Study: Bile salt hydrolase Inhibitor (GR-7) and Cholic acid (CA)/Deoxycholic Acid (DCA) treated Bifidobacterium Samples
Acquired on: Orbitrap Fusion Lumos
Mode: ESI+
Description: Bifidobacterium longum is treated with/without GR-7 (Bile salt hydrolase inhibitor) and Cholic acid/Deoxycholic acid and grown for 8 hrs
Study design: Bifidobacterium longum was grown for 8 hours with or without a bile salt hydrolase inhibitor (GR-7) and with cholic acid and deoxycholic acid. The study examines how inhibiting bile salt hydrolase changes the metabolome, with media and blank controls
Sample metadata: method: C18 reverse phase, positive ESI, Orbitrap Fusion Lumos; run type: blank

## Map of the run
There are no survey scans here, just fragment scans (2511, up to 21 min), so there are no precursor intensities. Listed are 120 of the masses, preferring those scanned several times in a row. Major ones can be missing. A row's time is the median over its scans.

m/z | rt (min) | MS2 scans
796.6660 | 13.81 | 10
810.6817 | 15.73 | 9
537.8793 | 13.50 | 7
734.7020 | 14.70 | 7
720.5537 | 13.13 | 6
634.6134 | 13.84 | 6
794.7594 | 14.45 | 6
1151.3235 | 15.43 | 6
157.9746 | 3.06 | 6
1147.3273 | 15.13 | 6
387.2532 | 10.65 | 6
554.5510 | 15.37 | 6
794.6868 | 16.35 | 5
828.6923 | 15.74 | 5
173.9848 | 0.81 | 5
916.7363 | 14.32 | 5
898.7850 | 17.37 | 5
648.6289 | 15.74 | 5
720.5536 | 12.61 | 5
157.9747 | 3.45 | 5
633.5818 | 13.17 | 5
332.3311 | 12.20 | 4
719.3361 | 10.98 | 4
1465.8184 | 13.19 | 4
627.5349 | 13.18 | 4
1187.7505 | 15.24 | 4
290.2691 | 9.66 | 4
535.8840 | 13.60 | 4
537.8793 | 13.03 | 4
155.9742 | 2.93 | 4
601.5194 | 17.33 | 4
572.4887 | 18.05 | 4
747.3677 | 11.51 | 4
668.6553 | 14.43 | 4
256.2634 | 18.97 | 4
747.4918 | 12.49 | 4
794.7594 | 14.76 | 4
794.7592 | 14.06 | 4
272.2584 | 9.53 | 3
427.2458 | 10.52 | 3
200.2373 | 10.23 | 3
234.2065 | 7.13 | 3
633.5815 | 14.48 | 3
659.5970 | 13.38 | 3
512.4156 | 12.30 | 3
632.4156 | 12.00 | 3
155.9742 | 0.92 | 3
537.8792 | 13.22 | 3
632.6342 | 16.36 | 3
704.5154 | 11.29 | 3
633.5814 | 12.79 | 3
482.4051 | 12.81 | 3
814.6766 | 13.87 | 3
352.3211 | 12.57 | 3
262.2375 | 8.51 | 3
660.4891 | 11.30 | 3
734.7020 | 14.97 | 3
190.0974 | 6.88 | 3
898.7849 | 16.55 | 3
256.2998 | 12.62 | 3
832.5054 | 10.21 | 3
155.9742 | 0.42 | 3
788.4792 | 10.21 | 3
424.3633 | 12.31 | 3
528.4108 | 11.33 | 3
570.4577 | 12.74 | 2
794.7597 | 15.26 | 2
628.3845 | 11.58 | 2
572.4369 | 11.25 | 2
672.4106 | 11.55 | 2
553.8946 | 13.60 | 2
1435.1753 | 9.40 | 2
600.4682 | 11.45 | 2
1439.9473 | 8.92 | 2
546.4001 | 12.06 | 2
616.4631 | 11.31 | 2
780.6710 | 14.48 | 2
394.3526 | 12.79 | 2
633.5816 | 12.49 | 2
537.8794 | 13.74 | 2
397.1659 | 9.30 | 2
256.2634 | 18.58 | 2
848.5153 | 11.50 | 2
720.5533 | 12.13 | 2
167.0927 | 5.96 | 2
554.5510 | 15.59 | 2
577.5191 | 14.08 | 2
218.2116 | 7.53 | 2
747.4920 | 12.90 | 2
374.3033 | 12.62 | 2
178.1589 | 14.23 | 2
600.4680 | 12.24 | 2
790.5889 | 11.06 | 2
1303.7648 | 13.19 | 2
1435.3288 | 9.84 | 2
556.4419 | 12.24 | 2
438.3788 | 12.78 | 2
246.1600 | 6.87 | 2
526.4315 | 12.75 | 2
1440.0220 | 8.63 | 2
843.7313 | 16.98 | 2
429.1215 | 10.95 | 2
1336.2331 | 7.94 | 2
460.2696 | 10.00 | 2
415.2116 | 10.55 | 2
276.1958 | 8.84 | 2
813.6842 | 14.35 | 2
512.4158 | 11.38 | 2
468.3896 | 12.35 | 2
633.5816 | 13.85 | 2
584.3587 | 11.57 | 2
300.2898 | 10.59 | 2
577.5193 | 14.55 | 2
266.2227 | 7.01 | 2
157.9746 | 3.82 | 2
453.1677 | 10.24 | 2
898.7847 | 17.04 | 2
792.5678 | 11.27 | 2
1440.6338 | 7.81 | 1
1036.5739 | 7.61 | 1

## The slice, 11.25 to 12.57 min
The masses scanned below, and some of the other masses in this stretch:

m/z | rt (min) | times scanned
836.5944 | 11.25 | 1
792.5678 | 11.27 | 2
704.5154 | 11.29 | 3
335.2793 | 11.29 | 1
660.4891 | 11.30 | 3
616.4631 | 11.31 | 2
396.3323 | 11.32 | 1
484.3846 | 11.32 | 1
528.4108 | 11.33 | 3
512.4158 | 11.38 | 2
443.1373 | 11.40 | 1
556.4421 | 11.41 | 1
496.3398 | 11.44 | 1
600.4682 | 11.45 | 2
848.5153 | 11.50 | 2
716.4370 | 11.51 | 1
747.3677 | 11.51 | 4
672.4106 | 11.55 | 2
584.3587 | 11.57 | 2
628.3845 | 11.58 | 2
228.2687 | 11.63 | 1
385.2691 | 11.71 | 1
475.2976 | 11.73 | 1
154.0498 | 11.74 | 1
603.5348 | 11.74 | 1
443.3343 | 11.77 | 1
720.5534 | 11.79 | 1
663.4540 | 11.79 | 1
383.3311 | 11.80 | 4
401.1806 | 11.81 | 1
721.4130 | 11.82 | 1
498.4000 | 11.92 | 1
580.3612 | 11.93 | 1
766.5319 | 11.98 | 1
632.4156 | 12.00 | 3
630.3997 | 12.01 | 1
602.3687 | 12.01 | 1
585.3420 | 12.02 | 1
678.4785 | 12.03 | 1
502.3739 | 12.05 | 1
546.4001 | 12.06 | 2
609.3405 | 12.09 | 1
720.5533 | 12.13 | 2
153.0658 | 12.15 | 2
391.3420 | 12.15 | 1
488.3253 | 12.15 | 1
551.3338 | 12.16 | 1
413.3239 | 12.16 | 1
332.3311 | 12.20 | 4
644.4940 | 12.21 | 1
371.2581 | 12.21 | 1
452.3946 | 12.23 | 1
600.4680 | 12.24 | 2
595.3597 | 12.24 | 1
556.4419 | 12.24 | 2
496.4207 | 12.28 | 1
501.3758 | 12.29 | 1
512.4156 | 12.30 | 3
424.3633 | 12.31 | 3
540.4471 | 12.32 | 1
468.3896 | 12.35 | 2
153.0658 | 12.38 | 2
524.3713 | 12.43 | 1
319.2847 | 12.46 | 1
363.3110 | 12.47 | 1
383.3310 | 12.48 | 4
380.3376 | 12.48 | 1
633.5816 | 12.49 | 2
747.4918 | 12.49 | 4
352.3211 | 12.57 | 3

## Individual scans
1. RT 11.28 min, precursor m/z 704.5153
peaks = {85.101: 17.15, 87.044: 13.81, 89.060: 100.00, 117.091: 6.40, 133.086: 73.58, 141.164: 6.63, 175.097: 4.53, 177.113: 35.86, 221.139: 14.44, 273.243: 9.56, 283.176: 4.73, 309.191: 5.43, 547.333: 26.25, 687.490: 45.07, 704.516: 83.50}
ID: Tentatively CCCCCCCCCCOCCOCCOCCOCCOCCOCCOCCOCCOCCOCCOCCOCCO or a related isomer (C34H70O13, [M+NH4]+). Estimated probability 0.52. Likely class: Organooxygen compounds.
Assigned peaks: m/z 704.516 precursor; m/z 687.490 C34H71O13+ (loss of NH3); m/z 309.191 C14H29O7+; m/z 177.113 C8H17O4+; m/z 175.097 C8H15O4+; m/z 141.164 C10H21+; m/z 133.086 C6H13O3+; m/z 117.091 C6H13O2+; m/z 89.060 C4H9O2+; m/z 87.044 C4H7O2+; m/z 85.101 C6H13+

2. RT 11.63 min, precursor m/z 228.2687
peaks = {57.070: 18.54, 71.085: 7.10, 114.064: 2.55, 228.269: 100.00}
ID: The ion is C15H34N+. Estimated probability 1.00. Likely class: Organonitrogen compounds.
Assigned peaks: m/z 228.269 precursor; m/z 71.085 C5H11+; m/z 57.070 C4H9+

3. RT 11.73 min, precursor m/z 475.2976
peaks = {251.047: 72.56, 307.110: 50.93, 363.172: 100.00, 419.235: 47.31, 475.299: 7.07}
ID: Tentatively bis(2,4-ditert-butylphenyl) hydrogen phosphate, CC(C)(C)c1ccc(OP(=O)(O)Oc2ccc(C(C)(C)C)cc2C(C)(C)C)c(C(C)(C)C)c1 (C28H43O4P, [M+H]+). Estimated probability 0.59.
Candidates for C28H43O4P [M+H]+, with the chance of each: bis(2,4-ditert-butylphenyl) hydrogen phosphate, CC(C)(C)c1ccc(OP(=O)(O)Oc2ccc(C(C)(C)C)cc2C(C)(C)C)c(C(C)(C)C)c1: 59%; other: 41%
Assigned peaks: m/z 475.299 precursor; m/z 363.172 C20H28O4P+; m/z 307.110 C16H20O4P+; m/z 251.047 C12H12O4P+

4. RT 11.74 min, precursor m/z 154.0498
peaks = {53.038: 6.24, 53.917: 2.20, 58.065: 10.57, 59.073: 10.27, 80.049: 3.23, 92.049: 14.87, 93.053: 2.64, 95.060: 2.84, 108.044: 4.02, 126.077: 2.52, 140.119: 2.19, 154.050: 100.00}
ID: C7H8NO3+; most likely C7H7NO3 as [M+H]+. No structure assigned.

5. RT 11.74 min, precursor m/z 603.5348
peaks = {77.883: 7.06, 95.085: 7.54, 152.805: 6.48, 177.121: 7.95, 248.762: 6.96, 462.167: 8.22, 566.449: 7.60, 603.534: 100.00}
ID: Tentative composition C39H71O4+. This scan alone may not settle the call.

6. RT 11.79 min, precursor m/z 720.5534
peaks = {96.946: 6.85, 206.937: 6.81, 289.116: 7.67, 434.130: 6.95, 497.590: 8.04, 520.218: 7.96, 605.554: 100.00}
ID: Tentative composition C39H79NO8P+.

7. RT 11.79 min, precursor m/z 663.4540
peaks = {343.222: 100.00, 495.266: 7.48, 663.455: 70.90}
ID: Tentative composition C42H64O4P+. This scan alone may not settle the call. Much of the strong signal is not assigned to this ion.

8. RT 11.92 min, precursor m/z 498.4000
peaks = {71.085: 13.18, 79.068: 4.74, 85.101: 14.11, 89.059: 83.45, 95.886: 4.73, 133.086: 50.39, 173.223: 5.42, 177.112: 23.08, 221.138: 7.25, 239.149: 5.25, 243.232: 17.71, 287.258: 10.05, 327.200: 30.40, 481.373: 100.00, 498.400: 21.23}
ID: Tentatively CCCCCCCCCCCOCCOCCOCCOCCOCCOCCOCCO or a related isomer (C25H52O8, [M+NH4]+). Estimated probability 0.53. Likely class: Organooxygen compounds.
Assigned peaks: m/z 498.400 precursor; m/z 481.373 C25H53O8+ (loss of NH3); m/z 327.200 C14H31O8+; m/z 243.232 C15H31O2+; m/z 239.149 C10H23O6+; m/z 221.138 C10H21O5+; m/z 177.112 C8H17O4+; m/z 133.086 C6H13O3+; m/z 89.059 C4H9O2+; m/z 85.101 C6H13+; m/z 71.085 C5H11+

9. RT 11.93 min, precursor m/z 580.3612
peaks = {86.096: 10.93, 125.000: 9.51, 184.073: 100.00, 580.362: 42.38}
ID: C28H55NO9P+; most likely C28H54NO9P as [M+H]+. No structure assigned. Estimated probability 0.92. Likely class: Glycerophospholipids.
Assigned peaks: m/z 580.362 precursor; m/z 184.073 C5H15NO4P+; m/z 125.000 C2H6O4P+; m/z 86.096 C5H12N+

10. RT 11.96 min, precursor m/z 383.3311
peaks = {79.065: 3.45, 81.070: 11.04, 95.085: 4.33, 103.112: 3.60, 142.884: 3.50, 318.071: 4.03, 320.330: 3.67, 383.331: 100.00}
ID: Tentative composition C27H43O+. Estimated probability 0.57.
Candidates for C27H42O [M+H]+, with the chance of each: 3,5-cholestadien-7-one, CC(C)CCCC(C)C1CCC2C3C(=O)C=C4C=CCCC4(C)C3CCC12C: 46%; other: 54%
Assigned peaks: m/z 383.331 precursor; m/z 103.112 C6H15O+; m/z 95.085 C7H11+; m/z 81.070 C6H9+

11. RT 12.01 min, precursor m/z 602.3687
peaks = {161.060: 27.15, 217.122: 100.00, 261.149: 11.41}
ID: Tentative composition C34H52NO8+. Estimated probability 0.54.
Assigned peaks: m/z 261.149 C16H21O3+; m/z 217.122 C14H17O2+; m/z 161.060 C10H9O2+

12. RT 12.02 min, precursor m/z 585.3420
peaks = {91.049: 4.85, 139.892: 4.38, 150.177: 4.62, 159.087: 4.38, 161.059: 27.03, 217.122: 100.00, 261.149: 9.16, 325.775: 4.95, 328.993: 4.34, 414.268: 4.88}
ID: Tentative composition C34H49O8+. Estimated probability 0.68.
Assigned peaks: m/z 261.149 C16H21O3+; m/z 217.122 C14H17O2+; m/z 161.059 C10H9O2+

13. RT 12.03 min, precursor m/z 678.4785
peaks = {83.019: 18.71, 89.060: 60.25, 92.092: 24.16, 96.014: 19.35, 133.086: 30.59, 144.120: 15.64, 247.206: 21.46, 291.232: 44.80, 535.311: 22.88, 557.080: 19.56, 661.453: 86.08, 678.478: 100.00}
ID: C35H68NO11+; most likely C35H64O11 as [M+NH4]+. No structure assigned. Estimated probability 0.94.
Candidates for C35H64O11 [M+NH4]+, with the chance of each: CCCCCCCCCc1ccc(OCCOCCOCCOCCOCCOCCOCCOCCOCCOCCO)cc1: 49%; CCCCCCCCCc1ccccc1OCCOCCOCCOCCOCCOCCOCCOCCOCCOCCO: 9%; CCC(C)CCC(CC)c1ccc(OCCOCCOCCOCCOCCOCCOCCOCCOCCOCCO)cc1: 4%; CC(C)C(C)CC(C)(C)c1ccc(OCCOCCOCCOCCOCCOCCOCCOCCOCCOCCO)cc1: 4%; other: 34%
Assigned peaks: m/z 678.478 precursor; m/z 661.453 C35H65O11+ (loss of NH3); m/z 535.311 C26H47O11+; m/z 291.232 C19H31O2+; m/z 247.206 C17H27O+; m/z 133.086 C6H13O3+; m/z 89.060 C4H9O2+

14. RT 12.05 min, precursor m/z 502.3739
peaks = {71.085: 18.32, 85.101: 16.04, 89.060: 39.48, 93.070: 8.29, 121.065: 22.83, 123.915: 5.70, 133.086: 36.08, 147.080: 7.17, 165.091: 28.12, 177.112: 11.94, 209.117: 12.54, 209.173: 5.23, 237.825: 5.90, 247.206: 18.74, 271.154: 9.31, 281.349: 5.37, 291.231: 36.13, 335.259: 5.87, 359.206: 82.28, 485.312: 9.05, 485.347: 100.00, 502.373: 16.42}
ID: C27H52NO7+; most likely C27H48O7 as [M+NH4]+. No structure assigned. Estimated probability 0.89. Likely class: Benzene and substituted derivatives.
Candidates for C27H48O7 [M+NH4]+, with the chance of each: CCCCCCC(C)(C)c1ccc(OCCOCCOCCOCCOCCOCCO)cc1: 13%; CCCCCCCCCc1ccc(OCCOCCOCCOCCOCCOCCO)cc1: 12%; other: 75%
Assigned peaks: m/z 502.373 precursor; m/z 485.347 C27H49O7+ (loss of NH3); m/z 359.206 C18H31O7+; m/z 271.154 C14H23O5+; m/z 247.206 C17H27O+; m/z 209.117 C12H17O3+; m/z 165.091 C10H13O2+; m/z 147.080 C10H11O+; m/z 121.065 C8H9O+; m/z 93.070 C7H9+; m/z 85.101 C6H13+; m/z 71.085 C5H11+

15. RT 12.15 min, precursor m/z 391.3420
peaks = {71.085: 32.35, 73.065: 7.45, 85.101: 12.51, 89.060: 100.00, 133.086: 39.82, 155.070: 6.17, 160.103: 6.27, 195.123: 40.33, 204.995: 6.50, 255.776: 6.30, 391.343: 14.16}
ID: The ion is C22H47O5+. Estimated probability 1.00. Likely class: Organooxygen compounds.
Assigned peaks: m/z 391.343 precursor; m/z 195.123 C8H19O5+; m/z 85.101 C6H13+; m/z 73.065 C4H9O+; m/z 71.085 C5H11+

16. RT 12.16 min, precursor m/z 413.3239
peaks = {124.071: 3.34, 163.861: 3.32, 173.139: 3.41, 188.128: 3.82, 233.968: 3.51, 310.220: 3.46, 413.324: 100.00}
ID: The ion is C22H46NaO5+. This ion alone may not settle the call.

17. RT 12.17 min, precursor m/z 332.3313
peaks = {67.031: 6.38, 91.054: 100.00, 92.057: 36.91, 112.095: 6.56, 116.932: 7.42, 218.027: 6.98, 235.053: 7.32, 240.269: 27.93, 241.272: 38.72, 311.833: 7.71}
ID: Benzyl-dimethyl-tetradecylammonium, CCCCCCCCCCCCCC[N+](C)(C)Cc1ccccc1 or a close isomer (C23H42N, [M]+). Estimated probability 0.93. Likely class: Benzene and substituted derivatives.
Assigned peaks: m/z 240.269 C16H34N+ (loss of C7H8); m/z 91.054 C7H7+

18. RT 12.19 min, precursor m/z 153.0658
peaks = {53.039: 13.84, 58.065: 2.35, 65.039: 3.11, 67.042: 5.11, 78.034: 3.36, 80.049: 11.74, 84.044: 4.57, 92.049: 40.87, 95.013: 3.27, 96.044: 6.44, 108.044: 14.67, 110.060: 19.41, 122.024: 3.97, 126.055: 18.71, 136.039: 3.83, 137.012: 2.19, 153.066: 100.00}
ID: N1-Methyl-2-pyridone-5-carboxamide, Cn1cc(C(N)=O)ccc1=O or a close isomer (C7H8N2O2, [M+H]+). Estimated probability 0.97. Likely class: Pyridines and derivatives.
Candidates for C7H8N2O2 [M+H]+, with the chance of each: N1-Methyl-2-pyridone-5-carboxamide, Cn1cc(C(N)=O)ccc1=O: 48%; other: 52%
Assigned peaks: m/z 153.066 precursor; m/z 136.039 C7H6NO2+ (loss of NH3); m/z 126.055 C6H8NO2+ (loss of HCN); m/z 122.024 C6H4NO2+ (loss of CH5N); m/z 110.060 C6H8NO+ (loss of HNCO); m/z 108.044 C6H6NO+ (loss of CH3NO); m/z 96.044 C5H6NO+ (loss of C2H3NO); m/z 95.013 C5H3O2+ (loss of C2H6N2); m/z 92.049 C6H6N+ (loss of CH3NO2); m/z 84.044 C4H6NO+ (loss of C3H3NO); m/z 80.049 C5H6N+ (loss of C2H3NO2); m/z 78.034 C5H4N+ (loss of C2H5NO2); m/z 65.039 C5H5+ (loss of C2H4N2O2); m/z 53.039 C4H5+

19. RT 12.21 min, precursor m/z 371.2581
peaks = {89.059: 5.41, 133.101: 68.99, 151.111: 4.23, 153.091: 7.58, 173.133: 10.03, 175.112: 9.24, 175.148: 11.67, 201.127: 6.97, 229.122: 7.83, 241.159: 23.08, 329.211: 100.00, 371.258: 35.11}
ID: The ion is C24H35O3+. Estimated probability 0.95.
Assigned peaks: m/z 371.258 precursor; m/z 329.211 C21H29O3+ (loss of C3H6); m/z 241.159 C17H21O+; m/z 229.122 C15H17O2+; m/z 201.127 C14H17O+; m/z 175.148 C13H19+; m/z 175.112 C12H15O+; m/z 173.133 C13H17+; m/z 153.091 C9H13O2+; m/z 151.111 C10H15O+; m/z 133.101 C10H13+

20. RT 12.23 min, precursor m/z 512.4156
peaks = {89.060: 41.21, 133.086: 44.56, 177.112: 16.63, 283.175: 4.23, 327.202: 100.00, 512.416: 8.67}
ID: C26H58NO8+; most likely C26H54O8 as [M+NH4]+. No structure assigned. Estimated probability 0.97.
Candidates for C26H54O8 [M+NH4]+, with the chance of each: Dodecylheptaglycol, CCCCCCCCCCCCOCCOCCOCCOCCOCCOCCOCCO: 18%; CCCCCCCCCCC(C)OCCOCCOCCOCCOCCOCCOCCO (in silico): 7%; CCCCCCCC(CCCC)OCCOCCOCCOCCOCCOCCOCCO: 6%; other: 69%
Assigned peaks: m/z 512.416 precursor; m/z 327.202 C14H31O8+; m/z 283.175 C12H27O7+; m/z 177.112 C8H17O4+; m/z 133.086 C6H13O3+; m/z 89.060 C4H9O2+

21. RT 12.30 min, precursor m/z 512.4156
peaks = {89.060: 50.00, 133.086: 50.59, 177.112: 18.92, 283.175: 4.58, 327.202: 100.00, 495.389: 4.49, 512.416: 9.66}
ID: C26H58NO8+; most likely C26H54O8 as [M+NH4]+. No structure assigned. Estimated probability 0.96. Likely class: Organooxygen compounds.
Candidates for C26H54O8 [M+NH4]+, with the chance of each: Dodecylheptaglycol, CCCCCCCCCCCCOCCOCCOCCOCCOCCOCCOCCO: 18%; CCCCCCCCCCC(C)OCCOCCOCCOCCOCCOCCOCCO (in silico): 7%; CCCCCCCC(CCCC)OCCOCCOCCOCCOCCOCCOCCO: 6%; other: 69%
Assigned peaks: m/z 512.416 precursor; m/z 495.389 C26H55O8+ (loss of NH3); m/z 327.202 C14H31O8+; m/z 283.175 C12H27O7+; m/z 177.112 C8H17O4+; m/z 133.086 C6H13O3+; m/z 89.060 C4H9O2+

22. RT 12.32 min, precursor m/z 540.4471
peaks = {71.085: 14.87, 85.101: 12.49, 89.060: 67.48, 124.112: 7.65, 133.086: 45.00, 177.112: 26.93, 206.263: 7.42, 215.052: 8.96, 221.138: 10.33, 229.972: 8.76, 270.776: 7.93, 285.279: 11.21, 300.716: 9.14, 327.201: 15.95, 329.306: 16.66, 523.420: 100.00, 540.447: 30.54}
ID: C28H62NO8+; most likely C28H58O8 as [M+NH4]+. No structure assigned. Estimated probability 0.92. Likely class: Organooxygen compounds.
Candidates for C28H58O8 [M+NH4]+, with the chance of each: CCCCCCCCCCCCCCOCCOCCOCCOCCOCCOCCOCCO: 52%; other: 48%
Assigned peaks: m/z 540.447 precursor; m/z 523.420 C28H59O8+ (loss of NH3); m/z 327.201 C14H31O8+; m/z 285.279 C18H37O2+; m/z 85.101 C6H13+; m/z 71.085 C5H11+

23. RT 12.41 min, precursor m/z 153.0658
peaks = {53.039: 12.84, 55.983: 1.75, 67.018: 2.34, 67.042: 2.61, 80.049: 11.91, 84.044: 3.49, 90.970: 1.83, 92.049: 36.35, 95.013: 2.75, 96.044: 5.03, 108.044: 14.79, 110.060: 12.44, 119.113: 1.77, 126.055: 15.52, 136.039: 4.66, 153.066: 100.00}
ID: C7H8N2O2, [M+H]+: Cn1ccc(=O)c(C(=N)O)c1 or an isomer (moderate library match). (Organoheterocyclic compounds / Pyridines and derivatives).
Assigned peaks: m/z 153.066 precursor; m/z 136.039 C7H6NO2+ (loss of NH3); m/z 108.044 C6H6NO+ (loss of CH3NO); m/z 95.013 C5H3O2+ (loss of C2H6N2); m/z 92.049 C6H6N+ (loss of CH3NO2); m/z 84.044 C4H6NO+ (loss of C3H3NO); m/z 80.049 C5H6N+ (loss of C2H3NO2); m/z 67.018 C4H3O+ (loss of C3H6N2O); m/z 53.039 C4H5+

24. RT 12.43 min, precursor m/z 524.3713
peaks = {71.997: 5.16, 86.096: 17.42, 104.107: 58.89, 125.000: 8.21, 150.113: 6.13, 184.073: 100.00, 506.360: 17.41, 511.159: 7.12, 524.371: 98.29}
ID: Level 3: LPC 18:0 | C26H54NO7P | [M+H]+.
Assigned peaks: m/z 524.371 precursor; m/z 506.360 C26H53NO6P+ (loss of H2O); m/z 184.073 C5H15NO4P+; m/z 150.113 C6H16NO3+; m/z 125.000 C2H6O4P+; m/z 104.107 C5H14NO+; m/z 86.096 C5H12N+

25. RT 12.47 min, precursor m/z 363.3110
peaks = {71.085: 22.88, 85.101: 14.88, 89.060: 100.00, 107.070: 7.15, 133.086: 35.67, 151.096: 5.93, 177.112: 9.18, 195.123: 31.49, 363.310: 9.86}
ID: The ion is C20H43O5+. Estimated probability 1.00. Likely class: Organooxygen compounds.
Assigned peaks: m/z 363.310 precursor; m/z 195.123 C8H19O5+; m/z 151.096 C6H15O4+; m/z 107.070 C4H11O3+; m/z 85.101 C6H13+; m/z 71.085 C5H11+

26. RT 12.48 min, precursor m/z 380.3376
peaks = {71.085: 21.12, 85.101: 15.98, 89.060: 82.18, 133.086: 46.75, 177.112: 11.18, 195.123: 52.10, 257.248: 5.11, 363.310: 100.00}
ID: [M+NH4]+ of C20H42O5; probably 3,6,9,12-Tetraoxatetracosan-1-ol, CCCCCCCCCCCCOCCOCCOCCOCCO or a near isomer. Estimated probability 0.81. Likely class: Organooxygen compounds.
Assigned peaks: m/z 363.310 C20H43O5+ (loss of NH3); m/z 195.123 C8H19O5+; m/z 85.101 C6H13+; m/z 71.085 C5H11+

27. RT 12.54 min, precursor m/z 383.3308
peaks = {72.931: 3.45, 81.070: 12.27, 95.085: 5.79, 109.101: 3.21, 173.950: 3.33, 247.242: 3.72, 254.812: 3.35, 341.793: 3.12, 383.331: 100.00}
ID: C27H43O+; most likely C27H42O as [M+H]+. No structure assigned. Estimated probability 0.92. Likely class: Steroids and steroid derivatives.
Candidates, with the chance of each: 3,5-cholestadien-7-one, CC(C)CCCC(C)C1CCC2C3C(=O)C=C4C=CCCC4(C)C3CCC12C as [M+H]+: 42%; CC(C)CCCC(C)C1CCC2C3C(C=O)=C4C=CCCC4(C)C3CCC12C as [M+H]+: 9%; 7-Oxocholesterol, CC(C)CCCC(C)C1CCC2C3C(=O)C=C4CC(O)CCC4(C)C3CCC12C as [M+H-H2O]+: 4%; other: 45%
Assigned peaks: m/z 383.331 precursor; m/z 247.242 C18H31+; m/z 109.101 C8H13+; m/z 95.085 C7H11+; m/z 81.070 C6H9+

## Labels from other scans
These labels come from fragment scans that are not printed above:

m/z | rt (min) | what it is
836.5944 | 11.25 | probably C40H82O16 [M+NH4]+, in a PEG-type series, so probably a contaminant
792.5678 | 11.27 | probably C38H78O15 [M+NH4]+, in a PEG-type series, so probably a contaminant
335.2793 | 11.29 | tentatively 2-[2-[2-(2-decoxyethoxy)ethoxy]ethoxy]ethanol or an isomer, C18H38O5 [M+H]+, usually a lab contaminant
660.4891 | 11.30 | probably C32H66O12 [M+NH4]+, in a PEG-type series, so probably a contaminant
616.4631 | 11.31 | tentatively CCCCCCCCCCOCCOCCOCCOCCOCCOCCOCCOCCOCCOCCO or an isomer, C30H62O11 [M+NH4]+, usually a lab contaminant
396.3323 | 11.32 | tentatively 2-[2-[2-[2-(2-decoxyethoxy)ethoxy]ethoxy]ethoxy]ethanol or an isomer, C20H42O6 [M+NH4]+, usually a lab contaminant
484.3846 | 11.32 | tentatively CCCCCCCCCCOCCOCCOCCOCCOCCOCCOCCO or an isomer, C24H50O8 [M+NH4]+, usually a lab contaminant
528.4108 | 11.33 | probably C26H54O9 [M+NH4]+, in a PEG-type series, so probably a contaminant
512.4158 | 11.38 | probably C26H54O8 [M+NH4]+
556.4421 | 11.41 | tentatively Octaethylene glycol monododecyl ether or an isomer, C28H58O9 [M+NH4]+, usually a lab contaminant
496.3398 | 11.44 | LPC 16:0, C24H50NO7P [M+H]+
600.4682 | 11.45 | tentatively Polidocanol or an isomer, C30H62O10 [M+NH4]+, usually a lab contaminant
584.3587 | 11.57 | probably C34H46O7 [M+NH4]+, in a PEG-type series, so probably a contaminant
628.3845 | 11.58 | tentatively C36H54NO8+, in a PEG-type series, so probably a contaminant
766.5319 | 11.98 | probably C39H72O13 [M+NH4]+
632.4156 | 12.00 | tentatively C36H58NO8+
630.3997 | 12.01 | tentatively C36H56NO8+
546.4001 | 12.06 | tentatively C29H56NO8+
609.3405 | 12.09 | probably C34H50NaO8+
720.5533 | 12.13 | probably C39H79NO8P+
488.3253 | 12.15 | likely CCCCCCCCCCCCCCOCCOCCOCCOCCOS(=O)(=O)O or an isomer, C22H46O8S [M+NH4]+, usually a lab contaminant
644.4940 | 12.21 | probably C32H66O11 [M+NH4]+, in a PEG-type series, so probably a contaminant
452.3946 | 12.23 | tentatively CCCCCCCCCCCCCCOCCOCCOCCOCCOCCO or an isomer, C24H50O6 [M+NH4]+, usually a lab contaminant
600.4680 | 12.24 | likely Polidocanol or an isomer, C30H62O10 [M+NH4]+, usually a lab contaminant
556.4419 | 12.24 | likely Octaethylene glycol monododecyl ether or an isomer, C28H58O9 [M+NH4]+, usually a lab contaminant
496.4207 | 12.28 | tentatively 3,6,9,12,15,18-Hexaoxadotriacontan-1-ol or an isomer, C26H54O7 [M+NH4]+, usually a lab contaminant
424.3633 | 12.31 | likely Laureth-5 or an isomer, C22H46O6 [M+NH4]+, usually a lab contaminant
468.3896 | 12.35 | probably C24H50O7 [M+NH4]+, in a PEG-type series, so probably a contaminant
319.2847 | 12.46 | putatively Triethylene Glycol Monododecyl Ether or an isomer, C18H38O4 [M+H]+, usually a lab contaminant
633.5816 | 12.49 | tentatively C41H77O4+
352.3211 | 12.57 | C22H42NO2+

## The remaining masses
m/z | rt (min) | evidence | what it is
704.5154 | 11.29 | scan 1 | tentatively CCCCCCCCCCOCCOCCOCCOCCOCCOCCOCCOCCOCCOCCOCCOCCO or an isomer, C34H70O13 [M+NH4]+, usually a lab contaminant
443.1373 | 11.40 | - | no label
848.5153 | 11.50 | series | probably an ethoxylated polymer, in a series 44.026 Da apart in neutral mass
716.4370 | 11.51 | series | probably an ethoxylated polymer, in a series 44.026 Da apart in neutral mass
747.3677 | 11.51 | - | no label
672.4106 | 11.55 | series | probably an ethoxylated polymer, in a series 44.026 Da apart in neutral mass
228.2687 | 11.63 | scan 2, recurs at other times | C15H34N+ (perhaps background, or a peak's tail)
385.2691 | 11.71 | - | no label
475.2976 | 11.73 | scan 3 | tentatively bis(2,4-ditert-butylphenyl) hydrogen phosphate, C28H43O4P [M+H]+, usually a lab contaminant
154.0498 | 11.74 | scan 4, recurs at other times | probably C7H7NO3 [M+H]+ (perhaps background, or a peak's tail)
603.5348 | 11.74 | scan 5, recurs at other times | tentatively C39H71O4+ (perhaps background, or a peak's tail)
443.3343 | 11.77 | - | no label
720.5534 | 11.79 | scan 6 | tentatively C39H79NO8P+
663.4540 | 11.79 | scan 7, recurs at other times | tentatively C42H64O4P+ (the spectrum may be mixed) (perhaps background, or a peak's tail)
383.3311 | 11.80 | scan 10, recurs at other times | tentatively C27H43O+ (perhaps background, or a peak's tail)
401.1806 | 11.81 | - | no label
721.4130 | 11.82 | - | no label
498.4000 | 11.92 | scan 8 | tentatively CCCCCCCCCCCOCCOCCOCCOCCOCCOCCOCCO or an isomer, C25H52O8 [M+NH4]+, usually a lab contaminant
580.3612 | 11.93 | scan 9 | probably C28H54NO9P [M+H]+
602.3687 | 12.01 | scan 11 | tentatively C34H52NO8+
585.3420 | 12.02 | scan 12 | tentatively C34H49O8+
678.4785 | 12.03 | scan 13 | probably C35H64O11 [M+NH4]+
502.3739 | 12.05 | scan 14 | probably C27H48O7 [M+NH4]+
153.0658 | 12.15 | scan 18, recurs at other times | N1-Methyl-2-pyridone-5-carboxamide or an isomer, C7H8N2O2 [M+H]+ (perhaps background, or a peak's tail)
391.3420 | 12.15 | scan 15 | C22H47O5+
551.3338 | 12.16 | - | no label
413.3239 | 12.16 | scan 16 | probably C22H46NaO5+
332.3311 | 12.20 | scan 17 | Benzyl-dimethyl-tetradecylammonium or an isomer, C23H42N [M]+, usually a lab contaminant
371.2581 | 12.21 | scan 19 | C24H35O3+
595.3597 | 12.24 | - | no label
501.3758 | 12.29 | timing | probably [M+Na]+ of the molecule that gives 496.4207 (tentatively 3,6,9,12,15,18-Hexaoxadotriacontan-1-ol or an isomer), usually a lab contaminant
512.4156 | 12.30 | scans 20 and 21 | probably C26H54O8 [M+NH4]+, in a PEG-type series, so probably a contaminant
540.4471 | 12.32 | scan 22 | probably C28H58O8 [M+NH4]+
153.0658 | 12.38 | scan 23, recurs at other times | tentatively Cn1ccc(=O)c(C(=N)O)c1 or an isomer, C7H8N2O2 [M+H]+ (perhaps background, or a peak's tail)
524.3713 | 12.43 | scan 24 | LPC 18:0, C26H54NO7P [M+H]+
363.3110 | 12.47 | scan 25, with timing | probably [M+H]+ of the molecule that gives 380.3376 (likely 3,6,9,12-Tetraoxatetracosan-1-ol or an isomer), usually a lab contaminant
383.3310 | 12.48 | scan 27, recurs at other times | probably C27H42O [M+H]+ (perhaps background, or a peak's tail)
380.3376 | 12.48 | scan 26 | likely 3,6,9,12-Tetraoxatetracosan-1-ol or an isomer, C20H42O5 [M+NH4]+, usually a lab contaminant
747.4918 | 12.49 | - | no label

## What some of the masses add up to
- At 12.28 min, 2 masses probably come from one molecule, tentatively 3,6,9,12,15,18-Hexaoxadotriacontan-1-ol or an isomer (C26H54O7), usually a lab contaminant: 496.4207 [M+NH4]+ and 501.3758 [M+Na]+.
- At 12.48 min, 2 masses probably come from one molecule, likely 3,6,9,12-Tetraoxatetracosan-1-ol or an isomer (C20H42O5), usually a lab contaminant: 380.3376 [M+NH4]+ and 363.3110 [M+H]+.